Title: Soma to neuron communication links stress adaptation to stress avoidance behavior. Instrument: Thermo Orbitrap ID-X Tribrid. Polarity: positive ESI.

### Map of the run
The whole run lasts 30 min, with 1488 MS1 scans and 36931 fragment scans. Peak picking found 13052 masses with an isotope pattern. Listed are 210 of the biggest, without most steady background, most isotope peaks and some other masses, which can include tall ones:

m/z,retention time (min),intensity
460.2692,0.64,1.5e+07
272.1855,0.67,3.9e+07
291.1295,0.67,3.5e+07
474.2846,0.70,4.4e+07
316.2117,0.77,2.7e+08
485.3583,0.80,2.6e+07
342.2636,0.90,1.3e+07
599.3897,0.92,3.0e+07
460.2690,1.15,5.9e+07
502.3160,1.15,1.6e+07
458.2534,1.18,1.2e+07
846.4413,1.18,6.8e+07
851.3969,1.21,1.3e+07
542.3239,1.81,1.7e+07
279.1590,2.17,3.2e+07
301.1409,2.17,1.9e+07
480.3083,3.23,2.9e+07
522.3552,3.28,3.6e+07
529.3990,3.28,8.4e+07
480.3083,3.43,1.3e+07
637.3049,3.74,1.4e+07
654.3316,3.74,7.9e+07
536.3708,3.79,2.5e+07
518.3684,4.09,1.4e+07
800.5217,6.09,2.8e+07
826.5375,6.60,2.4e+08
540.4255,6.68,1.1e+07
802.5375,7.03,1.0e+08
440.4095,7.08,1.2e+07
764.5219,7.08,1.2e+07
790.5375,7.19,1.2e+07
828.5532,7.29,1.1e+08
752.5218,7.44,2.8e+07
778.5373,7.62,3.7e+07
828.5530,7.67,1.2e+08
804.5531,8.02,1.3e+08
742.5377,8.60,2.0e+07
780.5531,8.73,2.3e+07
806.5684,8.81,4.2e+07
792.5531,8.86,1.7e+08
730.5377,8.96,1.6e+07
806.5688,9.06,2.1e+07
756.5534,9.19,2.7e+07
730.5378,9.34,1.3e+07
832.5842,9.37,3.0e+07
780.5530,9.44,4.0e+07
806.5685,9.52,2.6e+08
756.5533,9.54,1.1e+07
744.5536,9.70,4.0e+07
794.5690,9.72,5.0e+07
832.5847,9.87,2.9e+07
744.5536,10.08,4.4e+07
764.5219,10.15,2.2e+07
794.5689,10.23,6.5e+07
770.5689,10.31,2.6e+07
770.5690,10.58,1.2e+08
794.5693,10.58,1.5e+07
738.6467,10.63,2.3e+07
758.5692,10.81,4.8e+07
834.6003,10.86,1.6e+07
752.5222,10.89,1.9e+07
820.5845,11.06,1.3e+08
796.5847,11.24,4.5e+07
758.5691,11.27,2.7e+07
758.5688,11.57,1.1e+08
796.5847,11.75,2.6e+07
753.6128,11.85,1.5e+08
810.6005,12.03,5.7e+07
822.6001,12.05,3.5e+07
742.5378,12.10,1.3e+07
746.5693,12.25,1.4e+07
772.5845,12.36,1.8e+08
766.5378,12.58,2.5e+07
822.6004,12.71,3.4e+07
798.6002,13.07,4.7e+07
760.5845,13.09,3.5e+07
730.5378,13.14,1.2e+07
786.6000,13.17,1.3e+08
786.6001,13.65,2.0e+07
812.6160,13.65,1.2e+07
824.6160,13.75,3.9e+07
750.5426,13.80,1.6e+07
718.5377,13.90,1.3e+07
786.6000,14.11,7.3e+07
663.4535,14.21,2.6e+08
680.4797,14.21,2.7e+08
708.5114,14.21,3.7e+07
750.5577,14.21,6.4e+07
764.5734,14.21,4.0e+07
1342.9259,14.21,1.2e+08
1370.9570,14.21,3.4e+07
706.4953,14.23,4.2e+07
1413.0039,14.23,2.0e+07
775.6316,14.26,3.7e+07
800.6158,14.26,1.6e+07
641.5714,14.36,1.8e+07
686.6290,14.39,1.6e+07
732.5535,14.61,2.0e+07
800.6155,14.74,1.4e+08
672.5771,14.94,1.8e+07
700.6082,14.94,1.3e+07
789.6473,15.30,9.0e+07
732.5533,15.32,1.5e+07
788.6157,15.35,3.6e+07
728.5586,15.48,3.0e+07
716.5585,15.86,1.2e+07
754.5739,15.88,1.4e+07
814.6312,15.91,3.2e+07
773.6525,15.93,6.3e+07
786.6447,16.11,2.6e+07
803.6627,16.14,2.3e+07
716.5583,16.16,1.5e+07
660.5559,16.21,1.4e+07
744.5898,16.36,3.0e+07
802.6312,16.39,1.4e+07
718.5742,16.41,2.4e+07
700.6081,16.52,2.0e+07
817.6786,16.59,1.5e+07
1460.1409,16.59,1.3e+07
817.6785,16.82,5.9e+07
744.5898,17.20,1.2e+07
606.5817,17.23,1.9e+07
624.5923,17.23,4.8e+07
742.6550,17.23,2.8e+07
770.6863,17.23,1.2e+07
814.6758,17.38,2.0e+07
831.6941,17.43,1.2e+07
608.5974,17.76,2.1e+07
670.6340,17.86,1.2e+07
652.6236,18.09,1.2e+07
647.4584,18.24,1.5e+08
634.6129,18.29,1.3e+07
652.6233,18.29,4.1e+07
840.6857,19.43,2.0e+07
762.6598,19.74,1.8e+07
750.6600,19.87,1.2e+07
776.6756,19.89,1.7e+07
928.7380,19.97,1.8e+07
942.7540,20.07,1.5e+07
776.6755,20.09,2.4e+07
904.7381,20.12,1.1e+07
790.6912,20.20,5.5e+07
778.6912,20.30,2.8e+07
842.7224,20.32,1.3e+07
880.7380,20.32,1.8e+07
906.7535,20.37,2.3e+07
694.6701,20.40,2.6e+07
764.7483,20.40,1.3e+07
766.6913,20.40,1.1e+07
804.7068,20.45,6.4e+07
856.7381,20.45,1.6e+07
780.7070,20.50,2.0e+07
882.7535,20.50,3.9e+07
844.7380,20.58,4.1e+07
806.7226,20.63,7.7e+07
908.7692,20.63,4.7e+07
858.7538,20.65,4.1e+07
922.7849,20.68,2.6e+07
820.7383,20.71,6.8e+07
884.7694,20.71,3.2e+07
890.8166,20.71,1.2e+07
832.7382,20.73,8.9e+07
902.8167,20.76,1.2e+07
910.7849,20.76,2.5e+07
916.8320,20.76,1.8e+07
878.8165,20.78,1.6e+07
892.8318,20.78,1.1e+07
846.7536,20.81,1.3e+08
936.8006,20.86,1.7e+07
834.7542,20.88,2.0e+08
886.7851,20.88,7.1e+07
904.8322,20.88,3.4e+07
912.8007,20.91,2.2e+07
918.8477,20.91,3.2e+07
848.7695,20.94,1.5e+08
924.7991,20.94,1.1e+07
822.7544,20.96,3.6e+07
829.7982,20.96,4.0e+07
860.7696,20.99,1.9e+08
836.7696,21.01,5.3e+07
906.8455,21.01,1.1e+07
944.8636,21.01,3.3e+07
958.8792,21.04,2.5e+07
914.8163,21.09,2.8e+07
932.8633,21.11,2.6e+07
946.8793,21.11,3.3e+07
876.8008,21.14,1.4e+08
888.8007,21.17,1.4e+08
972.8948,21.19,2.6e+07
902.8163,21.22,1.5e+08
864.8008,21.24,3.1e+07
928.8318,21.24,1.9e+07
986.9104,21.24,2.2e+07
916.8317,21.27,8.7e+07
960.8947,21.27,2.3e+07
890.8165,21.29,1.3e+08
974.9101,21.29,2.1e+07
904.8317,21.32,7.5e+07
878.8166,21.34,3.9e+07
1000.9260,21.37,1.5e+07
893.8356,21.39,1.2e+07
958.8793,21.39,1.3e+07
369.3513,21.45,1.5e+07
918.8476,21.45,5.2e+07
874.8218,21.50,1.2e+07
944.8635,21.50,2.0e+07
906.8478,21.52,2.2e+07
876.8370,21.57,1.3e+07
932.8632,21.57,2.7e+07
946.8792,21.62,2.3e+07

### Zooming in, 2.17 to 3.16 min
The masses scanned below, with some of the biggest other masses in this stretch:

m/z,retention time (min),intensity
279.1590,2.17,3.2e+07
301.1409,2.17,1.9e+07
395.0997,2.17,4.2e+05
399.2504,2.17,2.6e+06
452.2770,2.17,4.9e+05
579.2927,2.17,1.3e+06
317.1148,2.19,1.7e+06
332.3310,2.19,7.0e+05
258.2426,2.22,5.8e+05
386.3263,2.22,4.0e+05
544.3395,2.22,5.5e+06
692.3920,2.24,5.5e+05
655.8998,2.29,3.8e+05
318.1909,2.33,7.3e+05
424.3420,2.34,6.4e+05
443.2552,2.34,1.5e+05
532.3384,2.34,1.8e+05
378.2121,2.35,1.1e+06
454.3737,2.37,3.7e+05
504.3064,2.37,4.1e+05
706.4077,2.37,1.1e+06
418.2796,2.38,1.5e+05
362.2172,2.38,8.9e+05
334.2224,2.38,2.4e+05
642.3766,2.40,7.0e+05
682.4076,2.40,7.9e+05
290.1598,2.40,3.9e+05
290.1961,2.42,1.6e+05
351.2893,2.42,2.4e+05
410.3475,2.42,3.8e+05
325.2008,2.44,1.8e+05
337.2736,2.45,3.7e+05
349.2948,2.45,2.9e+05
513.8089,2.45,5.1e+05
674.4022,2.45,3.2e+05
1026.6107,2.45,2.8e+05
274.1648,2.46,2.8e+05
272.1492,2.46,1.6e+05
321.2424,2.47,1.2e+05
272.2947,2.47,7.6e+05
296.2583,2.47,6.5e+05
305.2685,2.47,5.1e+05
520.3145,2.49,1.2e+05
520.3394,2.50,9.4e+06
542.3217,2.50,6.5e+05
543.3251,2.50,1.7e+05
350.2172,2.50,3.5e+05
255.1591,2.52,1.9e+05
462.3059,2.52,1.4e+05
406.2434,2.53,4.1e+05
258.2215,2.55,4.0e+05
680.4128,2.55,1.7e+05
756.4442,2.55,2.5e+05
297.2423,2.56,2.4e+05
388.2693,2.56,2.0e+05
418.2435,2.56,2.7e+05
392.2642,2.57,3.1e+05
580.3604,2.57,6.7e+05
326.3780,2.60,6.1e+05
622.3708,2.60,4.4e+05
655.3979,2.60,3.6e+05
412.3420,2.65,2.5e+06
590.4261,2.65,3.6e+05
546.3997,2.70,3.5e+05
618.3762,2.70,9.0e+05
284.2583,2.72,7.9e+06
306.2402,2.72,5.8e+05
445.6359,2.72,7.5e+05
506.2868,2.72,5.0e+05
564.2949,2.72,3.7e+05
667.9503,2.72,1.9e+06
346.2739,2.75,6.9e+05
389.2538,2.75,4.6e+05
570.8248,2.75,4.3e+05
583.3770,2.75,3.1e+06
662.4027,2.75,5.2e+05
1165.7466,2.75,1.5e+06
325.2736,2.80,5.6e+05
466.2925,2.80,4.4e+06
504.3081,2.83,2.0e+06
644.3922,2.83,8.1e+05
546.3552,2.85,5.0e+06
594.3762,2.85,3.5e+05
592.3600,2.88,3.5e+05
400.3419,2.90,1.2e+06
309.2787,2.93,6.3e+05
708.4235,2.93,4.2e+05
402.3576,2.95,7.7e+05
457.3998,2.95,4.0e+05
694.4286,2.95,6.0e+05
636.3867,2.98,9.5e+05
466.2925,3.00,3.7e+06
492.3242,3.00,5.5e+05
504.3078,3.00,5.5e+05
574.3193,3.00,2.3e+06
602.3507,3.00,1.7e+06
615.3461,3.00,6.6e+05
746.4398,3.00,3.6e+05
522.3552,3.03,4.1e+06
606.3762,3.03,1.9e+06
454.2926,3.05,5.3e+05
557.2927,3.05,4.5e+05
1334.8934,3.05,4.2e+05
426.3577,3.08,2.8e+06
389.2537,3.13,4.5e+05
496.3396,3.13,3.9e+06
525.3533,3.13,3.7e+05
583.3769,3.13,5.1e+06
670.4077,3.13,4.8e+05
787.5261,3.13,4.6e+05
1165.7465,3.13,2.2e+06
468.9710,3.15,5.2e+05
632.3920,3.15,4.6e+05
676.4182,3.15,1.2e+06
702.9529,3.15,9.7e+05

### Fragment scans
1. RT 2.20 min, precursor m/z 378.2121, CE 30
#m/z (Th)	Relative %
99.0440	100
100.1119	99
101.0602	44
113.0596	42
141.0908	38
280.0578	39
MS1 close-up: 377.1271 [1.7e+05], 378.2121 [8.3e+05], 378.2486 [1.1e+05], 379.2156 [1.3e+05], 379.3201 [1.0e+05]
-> Best ion formula, uncertain: C17H32NO8+. Confidence 0.65.
Annotated peaks:
- 141.0908 = C8H13O2+
- 113.0596 = C6H9O2+
- 101.0602 = C5H9O2+
- 100.1119 = C6H14N+
- 99.0440 = C5H7O2+

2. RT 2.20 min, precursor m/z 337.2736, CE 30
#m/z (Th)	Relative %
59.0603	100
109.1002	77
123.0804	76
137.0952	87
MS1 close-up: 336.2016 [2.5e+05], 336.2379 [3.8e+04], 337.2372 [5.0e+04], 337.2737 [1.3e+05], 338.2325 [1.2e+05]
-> Best ion formula, uncertain: C21H37O3+. Confidence 0.75.
Structure candidates for C21H36O3 [M+H]+, most likely first:
- 4-hydroxy-5-methyl-6-pentadecylpyran-2-one, CCCCCCCCCCCCCCCc1oc(=O)cc(O)c1C: 0.29
- Plakortone C, CCC=CC(CC)CC(C)CC1(CC)CC2(CC)OC(=O)CC2O1: 0.17
- 12-(3,4-dimethyl-5-propylfuran-2-yl)dodecanoic acid, CCCc1oc(CCCCCCCCCCCC(=O)O)c(C)c1C: 0.04
- something else: 0.50
Annotated peaks:
- 137.0952 = C9H13O+
- 123.0804 = C8H11O+
- 109.1002 = C8H13+

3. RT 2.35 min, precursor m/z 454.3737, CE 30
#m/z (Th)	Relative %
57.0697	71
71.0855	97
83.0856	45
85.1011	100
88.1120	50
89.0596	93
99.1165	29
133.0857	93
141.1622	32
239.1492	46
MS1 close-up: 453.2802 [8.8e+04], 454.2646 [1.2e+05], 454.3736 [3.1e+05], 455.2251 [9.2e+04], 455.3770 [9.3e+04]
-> Composition C23H52NO7+; not identified further. Confidence 0.99. Likely class: Organooxygen compounds.
Annotated peaks:
- 239.1492 = C10H23O6+
- 133.0857 = C6H13O3+
- 99.1165 = C7H15+
- 89.0596 = C4H9O2+
- 85.1011 = C6H13+
- 83.0856 = C6H11+
- 71.0855 = C5H11+
- 57.0697 = C4H9+

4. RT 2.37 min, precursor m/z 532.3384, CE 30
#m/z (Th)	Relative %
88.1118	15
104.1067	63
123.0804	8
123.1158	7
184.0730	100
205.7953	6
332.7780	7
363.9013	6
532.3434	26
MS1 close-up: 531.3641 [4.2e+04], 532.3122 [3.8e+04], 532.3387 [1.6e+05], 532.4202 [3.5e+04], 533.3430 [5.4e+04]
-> lysophosphatidylcholine; LPC 19:3; C27H50NO7P; [M+H]+.
Annotated peaks:
- 532.3434 = C27H51NO7P+ precursor
- 184.0730 = C5H15NO4P+
- 123.1158 = C9H15+
- 123.0804 = C8H11O+
- 104.1067 = C5H14NO+
- 88.1118 = C5H14N+

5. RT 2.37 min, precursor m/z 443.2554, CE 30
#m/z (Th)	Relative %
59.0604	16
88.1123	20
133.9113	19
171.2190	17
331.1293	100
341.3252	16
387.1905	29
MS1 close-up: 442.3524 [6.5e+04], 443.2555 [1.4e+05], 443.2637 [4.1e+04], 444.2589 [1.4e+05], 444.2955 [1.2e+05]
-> Fragments with one fitting formula: 88.1123 C5H14N+, 59.0604 C2H7N2+. Formula: undetermined. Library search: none. The spectrum may be mixed.

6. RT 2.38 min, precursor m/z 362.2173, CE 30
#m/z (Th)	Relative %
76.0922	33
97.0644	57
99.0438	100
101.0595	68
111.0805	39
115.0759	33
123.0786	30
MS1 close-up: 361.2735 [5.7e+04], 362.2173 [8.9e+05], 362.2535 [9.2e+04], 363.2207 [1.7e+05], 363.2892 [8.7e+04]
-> Composition C17H32NO7+; not identified further. Confidence 0.97.
Structure candidates for C17H28O7 [M+NH4]+, most likely first:
- [6-oxo-6-(2-prop-2-enoyloxyethoxy)hexyl] 6-hydroxyhexanoate, C=CC(=O)OCCOC(=O)CCCCCOC(=O)CCCCCO: 0.11
- C=CC(=O)OCCCOC(C1COC(C)(C)O1)C1COC(C)(C)O1: 0.04
- something else: 0.85
Annotated peaks:
- 115.0759 = C6H11O2+
- 111.0805 = C7H11O+
- 101.0595 = C5H9O2+
- 99.0438 = C5H7O2+
- 97.0644 = C6H9O+

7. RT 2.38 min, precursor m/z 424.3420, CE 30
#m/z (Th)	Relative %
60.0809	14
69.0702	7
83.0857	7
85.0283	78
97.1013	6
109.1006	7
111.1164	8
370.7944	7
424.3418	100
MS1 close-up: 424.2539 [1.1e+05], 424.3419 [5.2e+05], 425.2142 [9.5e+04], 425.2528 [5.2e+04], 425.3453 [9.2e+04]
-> Composition C25H46NO4+; not identified further. Confidence 1.00. Likely class: Fatty Acyls.
Annotated peaks:
- 424.3418 = C25H46NO4+ precursor
- 111.1164 = C8H15+
- 109.1006 = C8H13+
- 97.1013 = C7H13+
- 85.0283 = C4H5O2+
- 83.0857 = C6H11+
- 69.0702 = C5H9+
- 60.0809 = C3H10N+

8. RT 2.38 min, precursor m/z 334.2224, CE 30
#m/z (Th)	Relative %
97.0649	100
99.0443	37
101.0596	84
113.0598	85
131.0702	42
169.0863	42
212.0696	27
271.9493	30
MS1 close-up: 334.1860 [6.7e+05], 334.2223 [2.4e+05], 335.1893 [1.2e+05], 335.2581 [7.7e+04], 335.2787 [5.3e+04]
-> Composition C16H32NO6+; not identified further. Confidence 0.95.
Annotated peaks:
- 169.0863 = C9H13O3+
- 131.0702 = C6H11O3+
- 113.0598 = C6H9O2+
- 101.0596 = C5H9O2+
- 99.0443 = C5H7O2+
- 97.0649 = C6H9O+

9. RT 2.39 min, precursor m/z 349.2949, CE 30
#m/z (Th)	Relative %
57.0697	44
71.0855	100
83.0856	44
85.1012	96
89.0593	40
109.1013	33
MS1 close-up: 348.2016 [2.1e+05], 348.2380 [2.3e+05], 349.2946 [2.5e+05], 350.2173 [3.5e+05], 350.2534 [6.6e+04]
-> C19H41O5+; most likely C19H40O5 as [M+H]+. No structure assigned. Confidence 0.95.
Annotated peaks:
- 109.1013 = C8H13+
- 85.1012 = C6H13+
- 83.0856 = C6H11+
- 71.0855 = C5H11+
- 57.0697 = C4H9+

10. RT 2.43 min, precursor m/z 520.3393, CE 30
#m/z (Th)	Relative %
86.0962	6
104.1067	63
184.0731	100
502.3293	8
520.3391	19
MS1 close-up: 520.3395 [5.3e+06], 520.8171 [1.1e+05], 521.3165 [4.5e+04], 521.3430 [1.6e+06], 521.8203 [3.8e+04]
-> [M+H]+ of LPC 18:2, C26H50NO7P (rule-based lipid annotation).
Annotated peaks:
- 520.3391 = C26H51NO7P+ precursor
- 502.3293 = C26H49NO6P+ (H2O lost)
- 184.0731 = C5H15NO4P+
- 104.1067 = C5H14NO+
- 86.0962 = C5H12N+

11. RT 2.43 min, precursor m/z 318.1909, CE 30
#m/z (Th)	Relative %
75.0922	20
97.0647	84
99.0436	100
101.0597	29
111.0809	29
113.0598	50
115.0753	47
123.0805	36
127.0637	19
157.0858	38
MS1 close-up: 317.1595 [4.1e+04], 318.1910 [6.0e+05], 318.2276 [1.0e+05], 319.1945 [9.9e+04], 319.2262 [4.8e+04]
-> Best ion formula, uncertain: C15H28NO6+. Confidence 0.87.
Annotated peaks:
- 157.0858 = C8H13O3+
- 123.0805 = C8H11O+
- 115.0753 = C6H11O2+
- 113.0598 = C6H9O2+
- 111.0809 = C7H11O+
- 101.0597 = C5H9O2+
- 99.0436 = C5H7O2+
- 97.0647 = C6H9O+

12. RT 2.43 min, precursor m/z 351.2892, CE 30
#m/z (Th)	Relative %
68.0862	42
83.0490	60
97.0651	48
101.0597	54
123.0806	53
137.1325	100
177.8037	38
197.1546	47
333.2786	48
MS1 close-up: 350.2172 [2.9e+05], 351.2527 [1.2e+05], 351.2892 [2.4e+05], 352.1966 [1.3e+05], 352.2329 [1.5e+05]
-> Best ion formula, uncertain: C22H39O3+. Confidence 0.80.
Annotated peaks:
- 333.2786 = C22H37O2+ (H2O lost)
- 137.1325 = C10H17+
- 123.0806 = C8H11O+
- 101.0597 = C5H9O2+
- 97.0651 = C6H9O+
- 83.0490 = C5H7O+

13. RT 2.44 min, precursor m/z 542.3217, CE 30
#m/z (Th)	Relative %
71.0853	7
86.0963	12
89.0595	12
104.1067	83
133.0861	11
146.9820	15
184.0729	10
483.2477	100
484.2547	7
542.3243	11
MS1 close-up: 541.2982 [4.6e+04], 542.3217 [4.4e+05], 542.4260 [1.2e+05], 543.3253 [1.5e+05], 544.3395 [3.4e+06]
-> Appears at about the same time as scan 10, and the two masses fit one molecule, C26H50NO7P, as [M+H]+ there and [M+Na]+ here. The ion is then C26H50NNaO7P+.
Annotated peaks:
- 542.3243 = C26H50NNaO7P+ precursor
- 483.2477 = C23H41NaO7P+ (C3H9N lost)
- 146.9820 = C2H5NaO4P+
- 104.1067 = C5H14NO+
- 86.0963 = C5H12N+
- 71.0853 = C5H11+

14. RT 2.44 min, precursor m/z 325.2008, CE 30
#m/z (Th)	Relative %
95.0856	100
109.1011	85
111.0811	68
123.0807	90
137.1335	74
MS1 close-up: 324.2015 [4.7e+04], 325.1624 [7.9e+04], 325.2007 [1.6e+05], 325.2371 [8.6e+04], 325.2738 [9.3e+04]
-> Composition C18H29O5+; not identified further. Confidence 0.90.
Annotated peaks:
- 123.0807 = C8H11O+
- 111.0811 = C7H11O+
- 109.1011 = C8H13+
- 95.0856 = C7H11+

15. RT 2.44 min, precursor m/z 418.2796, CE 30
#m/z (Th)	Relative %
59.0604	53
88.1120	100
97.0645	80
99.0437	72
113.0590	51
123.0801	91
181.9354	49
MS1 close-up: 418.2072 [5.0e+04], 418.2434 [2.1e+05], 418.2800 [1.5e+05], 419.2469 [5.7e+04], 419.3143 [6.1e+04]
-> Composition C21H40NO7+; not identified further. This scan alone may not settle the call. Confidence 0.90. The spectrum may be mixed.
Annotated peaks:
- 123.0801 = C8H11O+
- 113.0590 = C6H9O2+
- 99.0437 = C5H7O2+
- 97.0645 = C6H9O+
- 88.1120 = C5H14N+

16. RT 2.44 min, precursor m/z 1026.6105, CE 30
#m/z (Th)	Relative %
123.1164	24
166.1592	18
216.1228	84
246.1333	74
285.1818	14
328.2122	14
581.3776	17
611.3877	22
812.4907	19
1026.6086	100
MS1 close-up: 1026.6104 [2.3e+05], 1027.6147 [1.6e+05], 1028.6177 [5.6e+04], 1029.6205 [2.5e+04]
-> Fragments with one fitting formula: 166.1592 C11H20N+, 123.1164 C9H15+. Formula: undetermined. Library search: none.

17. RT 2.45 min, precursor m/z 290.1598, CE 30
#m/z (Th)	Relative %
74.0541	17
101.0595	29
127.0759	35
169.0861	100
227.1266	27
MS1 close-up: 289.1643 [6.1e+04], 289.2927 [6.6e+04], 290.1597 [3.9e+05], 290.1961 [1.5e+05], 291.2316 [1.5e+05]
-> Composition C13H24NO6+; not identified further. Confidence 0.95.
Annotated peaks:
- 227.1266 = C12H19O4+ (CH5NO2 lost)
- 169.0861 = C9H13O3+
- 127.0759 = C7H11O2+
- 101.0595 = C5H9O2+

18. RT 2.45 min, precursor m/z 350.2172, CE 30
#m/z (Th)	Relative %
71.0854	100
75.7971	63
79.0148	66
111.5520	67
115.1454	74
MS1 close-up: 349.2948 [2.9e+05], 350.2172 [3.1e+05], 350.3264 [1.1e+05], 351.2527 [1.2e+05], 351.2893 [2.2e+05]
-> Best ion formula, uncertain: C16H32NO7+. This scan alone may not settle the call. Some main peaks are unassigned, so the spectrum may be mixed.

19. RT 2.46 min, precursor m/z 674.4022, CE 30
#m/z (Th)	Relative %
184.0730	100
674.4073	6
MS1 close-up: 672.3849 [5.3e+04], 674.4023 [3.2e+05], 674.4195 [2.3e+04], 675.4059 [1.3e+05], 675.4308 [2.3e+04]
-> Probably PS 28:3, C34H60NO10P, as [M+H]+. Confidence 0.82.
Annotated peaks:
- 674.4073 = C34H61NO10P+ precursor
- 184.0730 = C5H15NO4P+

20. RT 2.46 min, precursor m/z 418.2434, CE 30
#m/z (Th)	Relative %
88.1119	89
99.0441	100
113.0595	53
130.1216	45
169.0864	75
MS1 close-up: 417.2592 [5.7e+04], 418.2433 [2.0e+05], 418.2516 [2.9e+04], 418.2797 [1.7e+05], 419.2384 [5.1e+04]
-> Composition C20H36NO8+; not identified further. Confidence 0.91.
Annotated peaks:
- 169.0864 = C9H13O3+
- 130.1216 = C7H16NO+
- 113.0595 = C6H9O2+
- 99.0441 = C5H7O2+
- 88.1119 = C5H14N+

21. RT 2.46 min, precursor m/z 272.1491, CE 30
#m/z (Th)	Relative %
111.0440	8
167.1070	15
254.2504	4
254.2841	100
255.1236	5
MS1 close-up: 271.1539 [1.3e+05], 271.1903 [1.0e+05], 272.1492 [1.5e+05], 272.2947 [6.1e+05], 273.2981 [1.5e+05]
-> Best ion formula, uncertain: C13H22NO5+. This scan alone may not settle the call. Some main peaks are unassigned, so the spectrum may be mixed. The spectrum may be mixed.

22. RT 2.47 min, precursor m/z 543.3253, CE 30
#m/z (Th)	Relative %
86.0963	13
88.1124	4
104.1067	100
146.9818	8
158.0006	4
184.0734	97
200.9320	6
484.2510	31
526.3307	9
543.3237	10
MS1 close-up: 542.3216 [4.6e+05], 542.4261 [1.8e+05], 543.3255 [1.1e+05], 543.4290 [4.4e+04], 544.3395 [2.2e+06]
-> Composition C26H50NNaO7P+; not identified further. Confidence 0.97. Likely class: Glycerophospholipids. What was isolated is the M+1 isotope of that ion.

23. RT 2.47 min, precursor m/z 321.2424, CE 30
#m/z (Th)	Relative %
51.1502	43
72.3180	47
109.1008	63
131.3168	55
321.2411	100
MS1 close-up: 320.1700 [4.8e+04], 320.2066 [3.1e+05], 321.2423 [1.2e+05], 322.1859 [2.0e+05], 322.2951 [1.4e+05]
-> Composition C20H33O3+; not identified further. This scan alone may not settle the call.

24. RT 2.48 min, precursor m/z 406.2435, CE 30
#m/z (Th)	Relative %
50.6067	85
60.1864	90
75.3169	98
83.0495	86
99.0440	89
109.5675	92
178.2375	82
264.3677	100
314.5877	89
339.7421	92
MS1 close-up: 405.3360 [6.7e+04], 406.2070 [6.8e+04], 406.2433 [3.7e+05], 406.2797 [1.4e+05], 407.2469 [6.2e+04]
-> Best ion formula, uncertain: C19H36NO8+. This scan alone may not settle the call. Some main peaks are unassigned, so the spectrum may be mixed.

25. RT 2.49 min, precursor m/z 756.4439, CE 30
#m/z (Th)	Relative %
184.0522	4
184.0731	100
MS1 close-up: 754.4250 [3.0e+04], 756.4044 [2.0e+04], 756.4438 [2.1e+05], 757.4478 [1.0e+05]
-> Best formula C40H59F2N7O3S as [M+H]+; not identified further.

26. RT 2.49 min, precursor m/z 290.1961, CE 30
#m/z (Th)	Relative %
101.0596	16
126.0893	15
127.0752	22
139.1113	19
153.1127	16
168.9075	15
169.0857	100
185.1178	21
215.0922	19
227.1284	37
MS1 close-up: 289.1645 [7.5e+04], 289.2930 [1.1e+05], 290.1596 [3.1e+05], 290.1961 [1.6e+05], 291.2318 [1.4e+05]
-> C14H28NO5+; most likely C14H24O5 as [M+NH4]+. No structure assigned. Some main peaks are unassigned, so the spectrum may be mixed. The spectrum may be mixed.

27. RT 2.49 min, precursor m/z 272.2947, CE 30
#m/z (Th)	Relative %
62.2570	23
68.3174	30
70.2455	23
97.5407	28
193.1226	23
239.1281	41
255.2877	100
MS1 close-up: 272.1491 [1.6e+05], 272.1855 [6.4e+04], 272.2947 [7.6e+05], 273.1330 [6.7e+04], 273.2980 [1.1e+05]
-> Composition C17H38NO+; not identified further. This scan alone may not settle the call. Some main peaks are unassigned, so the spectrum may be mixed.

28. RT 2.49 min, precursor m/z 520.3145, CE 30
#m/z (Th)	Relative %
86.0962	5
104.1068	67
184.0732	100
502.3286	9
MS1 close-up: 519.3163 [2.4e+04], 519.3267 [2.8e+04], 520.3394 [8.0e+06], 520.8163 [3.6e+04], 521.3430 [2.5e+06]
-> Fragments with one fitting formula: 104.1068 C5H14NO+, 86.0962 C5H12N+. Ranked ion formulas (unconfirmed): C29H43N3NaO4+ 0.24. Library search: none. The spectrum may be mixed.

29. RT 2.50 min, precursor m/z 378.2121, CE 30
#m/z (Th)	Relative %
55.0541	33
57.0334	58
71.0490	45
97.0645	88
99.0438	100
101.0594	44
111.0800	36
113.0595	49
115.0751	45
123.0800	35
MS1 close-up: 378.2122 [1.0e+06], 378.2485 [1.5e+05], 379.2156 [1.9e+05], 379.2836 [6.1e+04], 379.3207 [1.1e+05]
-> Composition C17H32NO8+; not identified further. Confidence 0.91.
Annotated peaks:
- 123.0800 = C8H11O+
- 115.0751 = C6H11O2+
- 113.0595 = C6H9O2+
- 111.0800 = C7H11O+
- 101.0594 = C5H9O2+
- 99.0438 = C5H7O2+
- 97.0645 = C6H9O+
- 71.0490 = C4H7O+
- 57.0334 = C3H5O+
- 55.0541 = C4H7+

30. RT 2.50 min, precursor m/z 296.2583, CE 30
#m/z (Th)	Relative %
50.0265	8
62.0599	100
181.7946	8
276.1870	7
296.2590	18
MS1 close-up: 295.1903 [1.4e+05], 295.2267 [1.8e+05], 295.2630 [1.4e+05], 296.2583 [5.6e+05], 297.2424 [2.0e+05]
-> Composition C18H34NO2+; not identified further. Confidence 0.95. Likely class: Organonitrogen compounds.
Annotated peaks:
- 296.2590 = C18H34NO2+ precursor
- 62.0599 = C2H8NO+

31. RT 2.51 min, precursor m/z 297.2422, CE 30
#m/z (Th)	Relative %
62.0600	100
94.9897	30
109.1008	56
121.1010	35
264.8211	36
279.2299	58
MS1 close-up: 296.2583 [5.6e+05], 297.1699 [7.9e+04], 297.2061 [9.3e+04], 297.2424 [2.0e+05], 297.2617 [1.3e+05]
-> Best ion formula, uncertain: C18H33O3+. Some main peaks are unassigned, so the spectrum may be mixed. The spectrum may be mixed.

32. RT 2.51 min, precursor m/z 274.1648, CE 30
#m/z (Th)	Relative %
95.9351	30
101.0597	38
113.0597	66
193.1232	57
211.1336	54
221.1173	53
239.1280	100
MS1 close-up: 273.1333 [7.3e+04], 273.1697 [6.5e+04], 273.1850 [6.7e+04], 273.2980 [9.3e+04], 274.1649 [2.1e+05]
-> C13H24NO5+; most likely C13H20O5 as [M+NH4]+. No structure assigned. Confidence 0.98.
Annotated peaks:
- 239.1280 = C13H19O4+ (H2O + NH3 lost)
- 221.1173 = C13H17O3+ (2 H2O + NH3 lost)
- 113.0597 = C6H9O2+
- 101.0597 = C5H9O2+

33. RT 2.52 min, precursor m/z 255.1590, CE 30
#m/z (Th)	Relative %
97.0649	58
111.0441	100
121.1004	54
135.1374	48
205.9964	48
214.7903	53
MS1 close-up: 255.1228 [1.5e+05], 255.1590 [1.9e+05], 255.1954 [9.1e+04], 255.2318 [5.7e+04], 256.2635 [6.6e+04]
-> Best ion formula, uncertain: C14H23O4+. Confidence 0.61. The spectrum may be mixed.
Annotated peaks:
- 121.1004 = C9H13+
- 111.0441 = C6H7O2+
- 97.0649 = C6H9O+

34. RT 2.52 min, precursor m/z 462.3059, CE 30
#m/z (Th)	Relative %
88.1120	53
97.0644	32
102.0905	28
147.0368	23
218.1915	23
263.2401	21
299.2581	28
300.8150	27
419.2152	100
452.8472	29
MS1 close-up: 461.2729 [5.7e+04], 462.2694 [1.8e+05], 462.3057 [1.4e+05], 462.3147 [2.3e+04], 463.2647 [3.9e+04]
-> Fragments with one fitting formula: 97.0644 C6H9O+, 88.1120 C5H14N+. Formula: undetermined. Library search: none. The spectrum may be mixed.

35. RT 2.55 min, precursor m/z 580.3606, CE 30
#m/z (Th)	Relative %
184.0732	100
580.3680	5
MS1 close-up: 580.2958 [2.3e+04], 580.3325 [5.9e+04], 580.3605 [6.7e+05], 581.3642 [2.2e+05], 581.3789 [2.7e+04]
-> C28H55NO9P+; most likely C28H54NO9P as [M+H]+. No structure assigned. Confidence 0.90. Likely class: Glycerophospholipids.
Annotated peaks:
- 184.0732 = C5H15NO4P+

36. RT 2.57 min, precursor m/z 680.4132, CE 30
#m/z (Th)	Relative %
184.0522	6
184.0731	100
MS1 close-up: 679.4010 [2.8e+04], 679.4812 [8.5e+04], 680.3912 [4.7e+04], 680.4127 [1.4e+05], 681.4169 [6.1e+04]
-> Best ion formula, uncertain: C33H63NO11P+. Another ion of the same compound would help confirm this. Confidence 0.70.
Annotated peaks:
- 184.0731 = C5H15NO4P+

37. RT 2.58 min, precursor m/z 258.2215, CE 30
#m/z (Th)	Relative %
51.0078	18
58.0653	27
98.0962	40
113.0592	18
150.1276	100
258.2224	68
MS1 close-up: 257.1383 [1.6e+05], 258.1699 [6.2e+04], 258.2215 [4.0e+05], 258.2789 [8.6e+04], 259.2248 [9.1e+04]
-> Best ion formula, uncertain: C18H28N+. Confidence 0.72.
Annotated peaks:
- 258.2224 = C18H28N+ precursor
- 150.1276 = C10H16N+
- 98.0962 = C6H12N+
- 58.0653 = C3H8N+

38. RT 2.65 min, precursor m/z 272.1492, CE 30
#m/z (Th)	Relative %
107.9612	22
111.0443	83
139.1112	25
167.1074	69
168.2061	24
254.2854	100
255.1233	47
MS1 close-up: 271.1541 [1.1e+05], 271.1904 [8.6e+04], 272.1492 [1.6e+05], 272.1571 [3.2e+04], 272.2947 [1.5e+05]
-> Composition C13H22NO5+; not identified further. This scan alone may not settle the call. The spectrum may be mixed.

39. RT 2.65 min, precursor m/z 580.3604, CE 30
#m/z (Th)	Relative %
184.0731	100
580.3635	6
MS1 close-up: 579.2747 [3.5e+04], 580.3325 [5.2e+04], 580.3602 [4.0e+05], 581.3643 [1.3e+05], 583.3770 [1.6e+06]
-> Best ion formula, uncertain: C28H55NO9P+. Confidence 0.64. Likely class: Glycerophospholipids.
Annotated peaks:
- 580.3635 = C28H55NO9P+ precursor
- 184.0731 = C5H15NO4P+

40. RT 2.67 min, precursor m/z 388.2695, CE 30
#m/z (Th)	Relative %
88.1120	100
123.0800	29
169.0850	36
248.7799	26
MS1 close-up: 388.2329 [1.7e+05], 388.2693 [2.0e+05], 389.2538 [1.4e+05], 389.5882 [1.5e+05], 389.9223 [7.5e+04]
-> Best ion formula, uncertain: C20H38NO6+. This scan alone may not settle the call. Confidence 0.88. The spectrum may be mixed.
Annotated peaks:
- 169.0850 = C9H13O3+
- 123.0800 = C8H11O+
- 88.1120 = C5H14N+

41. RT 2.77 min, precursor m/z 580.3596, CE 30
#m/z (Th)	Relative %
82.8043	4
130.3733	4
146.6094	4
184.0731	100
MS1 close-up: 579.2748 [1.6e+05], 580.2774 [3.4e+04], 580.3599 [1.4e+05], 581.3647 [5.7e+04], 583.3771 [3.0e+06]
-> C28H55NO9P+; most likely C28H54NO9P as [M+H]+. No structure assigned. Confidence 0.87. Likely class: Glycerophospholipids. This scan alone may not settle the call.
Annotated peaks:
- 184.0731 = C5H15NO4P+

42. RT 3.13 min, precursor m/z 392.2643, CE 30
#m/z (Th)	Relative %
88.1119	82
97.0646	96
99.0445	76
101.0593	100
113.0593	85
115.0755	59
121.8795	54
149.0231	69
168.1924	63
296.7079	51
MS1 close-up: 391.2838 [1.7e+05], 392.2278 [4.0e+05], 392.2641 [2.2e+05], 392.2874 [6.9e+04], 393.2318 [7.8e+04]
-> Best ion formula, uncertain: C19H38NO7+. Confidence 0.51. The spectrum may be mixed.
Annotated peaks:
- 149.0231 = C8H5O3+
- 115.0755 = C6H11O2+
- 113.0593 = C6H9O2+
- 101.0593 = C5H9O2+
- 99.0445 = C5H7O2+
- 97.0646 = C6H9O+
- 88.1119 = C5H14N+

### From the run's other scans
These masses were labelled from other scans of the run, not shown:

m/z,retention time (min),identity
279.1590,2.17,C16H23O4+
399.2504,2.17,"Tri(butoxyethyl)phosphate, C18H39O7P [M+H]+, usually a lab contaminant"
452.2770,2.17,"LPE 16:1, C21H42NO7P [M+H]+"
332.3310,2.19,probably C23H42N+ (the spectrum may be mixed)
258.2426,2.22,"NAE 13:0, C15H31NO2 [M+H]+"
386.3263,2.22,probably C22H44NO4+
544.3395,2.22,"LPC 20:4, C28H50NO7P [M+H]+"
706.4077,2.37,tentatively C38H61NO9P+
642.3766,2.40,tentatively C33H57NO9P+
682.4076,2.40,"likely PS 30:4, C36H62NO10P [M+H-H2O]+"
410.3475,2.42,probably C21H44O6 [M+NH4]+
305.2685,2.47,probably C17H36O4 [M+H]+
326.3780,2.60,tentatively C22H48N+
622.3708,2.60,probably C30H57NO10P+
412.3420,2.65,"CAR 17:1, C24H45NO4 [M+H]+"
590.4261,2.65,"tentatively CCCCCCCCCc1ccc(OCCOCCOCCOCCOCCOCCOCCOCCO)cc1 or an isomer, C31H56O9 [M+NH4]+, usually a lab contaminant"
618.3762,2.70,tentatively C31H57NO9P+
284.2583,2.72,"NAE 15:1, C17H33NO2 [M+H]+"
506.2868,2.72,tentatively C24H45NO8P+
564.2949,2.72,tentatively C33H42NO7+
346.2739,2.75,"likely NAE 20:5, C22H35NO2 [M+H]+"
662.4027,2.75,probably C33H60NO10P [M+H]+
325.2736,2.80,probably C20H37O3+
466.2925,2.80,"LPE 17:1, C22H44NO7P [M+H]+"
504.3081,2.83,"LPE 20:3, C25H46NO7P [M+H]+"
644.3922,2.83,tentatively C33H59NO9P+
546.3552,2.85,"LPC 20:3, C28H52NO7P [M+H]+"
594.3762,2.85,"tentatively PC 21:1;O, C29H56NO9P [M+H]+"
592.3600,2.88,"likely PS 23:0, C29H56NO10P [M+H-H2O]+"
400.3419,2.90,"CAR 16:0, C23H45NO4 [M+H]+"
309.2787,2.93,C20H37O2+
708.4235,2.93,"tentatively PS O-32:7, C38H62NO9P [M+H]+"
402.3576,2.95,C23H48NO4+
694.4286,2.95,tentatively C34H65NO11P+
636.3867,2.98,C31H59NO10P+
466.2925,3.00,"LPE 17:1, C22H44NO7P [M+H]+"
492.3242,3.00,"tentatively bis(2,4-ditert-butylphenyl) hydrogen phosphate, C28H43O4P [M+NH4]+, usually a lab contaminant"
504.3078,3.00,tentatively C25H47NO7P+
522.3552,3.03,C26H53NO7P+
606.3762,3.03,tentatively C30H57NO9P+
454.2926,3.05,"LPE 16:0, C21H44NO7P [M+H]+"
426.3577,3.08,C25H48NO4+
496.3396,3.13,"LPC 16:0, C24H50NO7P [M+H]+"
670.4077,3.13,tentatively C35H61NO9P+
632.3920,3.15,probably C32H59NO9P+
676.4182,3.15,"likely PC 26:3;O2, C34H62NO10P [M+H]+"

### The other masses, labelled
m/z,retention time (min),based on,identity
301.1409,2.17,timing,probably [M+Na]+ of the molecule that gives 279.1590 (C16H22O4)
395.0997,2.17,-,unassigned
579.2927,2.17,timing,probably [2M+Na]+ of the molecule that gives 279.1590 (C16H22O4)
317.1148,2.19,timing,probably [M+K]+ of the molecule that gives 279.1590 (C16H22O4)
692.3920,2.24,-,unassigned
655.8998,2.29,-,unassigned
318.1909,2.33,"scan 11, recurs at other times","tentatively C15H28NO6+ (perhaps background, or a peak's tail)"
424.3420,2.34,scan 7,C25H46NO4+
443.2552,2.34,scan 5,unassigned
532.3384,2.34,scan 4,"LPC 19:3, C27H50NO7P [M+H]+"
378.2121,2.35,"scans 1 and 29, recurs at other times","tentatively C17H32NO8+ (perhaps background, or a peak's tail)"
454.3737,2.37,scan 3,C23H52NO7+
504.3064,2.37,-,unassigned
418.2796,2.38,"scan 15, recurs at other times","probably C21H40NO7+ (the spectrum may be mixed) (perhaps background, or a peak's tail)"
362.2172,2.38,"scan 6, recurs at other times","C17H32NO7+ (perhaps background, or a peak's tail)"
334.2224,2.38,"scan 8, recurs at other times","C16H32NO6+ (perhaps background, or a peak's tail)"
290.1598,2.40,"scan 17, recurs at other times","C13H24NO6+ (perhaps background, or a peak's tail)"
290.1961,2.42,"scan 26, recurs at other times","probably C14H24O5 [M+NH4]+ (the spectrum may be mixed) (perhaps background, or a peak's tail)"
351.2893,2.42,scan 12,tentatively C22H39O3+
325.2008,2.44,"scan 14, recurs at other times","C18H29O5+ (perhaps background, or a peak's tail)"
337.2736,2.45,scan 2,tentatively C21H37O3+
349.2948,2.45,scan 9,probably C19H40O5 [M+H]+
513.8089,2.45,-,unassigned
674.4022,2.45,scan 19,"likely PS 28:3, C34H60NO10P [M+H]+"
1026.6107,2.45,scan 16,unassigned
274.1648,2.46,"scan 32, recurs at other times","probably C13H20O5 [M+NH4]+ (perhaps background, or a peak's tail)"
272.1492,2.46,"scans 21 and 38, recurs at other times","tentatively C13H22NO5+ (the spectrum may be mixed) (perhaps background, or a peak's tail)"
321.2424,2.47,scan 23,probably C20H33O3+
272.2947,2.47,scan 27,probably C17H38NO+ (the spectrum may be mixed)
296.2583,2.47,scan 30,C18H34NO2+
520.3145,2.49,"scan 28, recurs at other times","unassigned (perhaps background, or a peak's tail)"
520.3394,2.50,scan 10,"LPC 18:2, C26H50NO7P [M+H]+"
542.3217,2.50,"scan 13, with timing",probably [M+Na]+ of the molecule that gives 520.3394 (LPC 18:2)
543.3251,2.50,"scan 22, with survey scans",probably an isotope peak of 542.3217
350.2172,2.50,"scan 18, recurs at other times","tentatively C16H32NO7+ (the spectrum may be mixed) (perhaps background, or a peak's tail)"
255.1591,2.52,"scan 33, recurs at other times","tentatively C14H23O4+ (the spectrum may be mixed) (perhaps background, or a peak's tail)"
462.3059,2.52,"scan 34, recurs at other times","unassigned (perhaps background, or a peak's tail)"
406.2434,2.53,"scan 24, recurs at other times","tentatively C19H36NO8+ (the spectrum may be mixed) (perhaps background, or a peak's tail)"
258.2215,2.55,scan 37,tentatively C18H28N+
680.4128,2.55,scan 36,tentatively C33H63NO11P+
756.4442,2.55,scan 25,probably C40H59F2N7O3S [M+H]+
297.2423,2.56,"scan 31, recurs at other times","tentatively C18H33O3+ (the spectrum may be mixed) (perhaps background, or a peak's tail)"
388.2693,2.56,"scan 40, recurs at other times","tentatively C20H38NO6+ (the spectrum may be mixed) (perhaps background, or a peak's tail)"
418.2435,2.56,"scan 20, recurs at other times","C20H36NO8+ (perhaps background, or a peak's tail)"
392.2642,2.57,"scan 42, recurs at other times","tentatively C19H38NO7+ (the spectrum may be mixed) (perhaps background, or a peak's tail)"
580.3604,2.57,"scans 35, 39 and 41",probably C28H54NO9P [M+H]+
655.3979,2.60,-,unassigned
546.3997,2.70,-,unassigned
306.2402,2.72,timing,probably [M+Na]+ of the molecule that gives 284.2583 (NAE 15:1)
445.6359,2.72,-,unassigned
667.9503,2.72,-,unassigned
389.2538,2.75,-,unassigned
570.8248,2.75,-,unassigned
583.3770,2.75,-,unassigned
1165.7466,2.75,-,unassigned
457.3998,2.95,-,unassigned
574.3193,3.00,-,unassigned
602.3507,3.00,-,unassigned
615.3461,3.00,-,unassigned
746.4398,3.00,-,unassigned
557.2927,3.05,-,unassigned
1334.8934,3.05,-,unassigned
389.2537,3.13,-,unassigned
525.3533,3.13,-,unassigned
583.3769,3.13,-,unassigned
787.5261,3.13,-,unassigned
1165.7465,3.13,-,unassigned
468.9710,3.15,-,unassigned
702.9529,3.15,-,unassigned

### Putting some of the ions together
- At 2.17 min, 4 masses probably come from one molecule, C16H22O4: 279.1590 [M+H]+, 301.1409 [M+Na]+, 317.1148 [M+K]+ and 579.2927 [2M+Na]+.
- At 2.50 min, 2 masses probably come from one molecule, LPC 18:2 (C26H50NO7P): 520.3394 [M+H]+ and 542.3217 [M+Na]+.
- At 2.72 min, 2 masses probably come from one molecule, NAE 15:1 (C17H33NO2): 284.2583 [M+H]+ and 306.2402 [M+Na]+.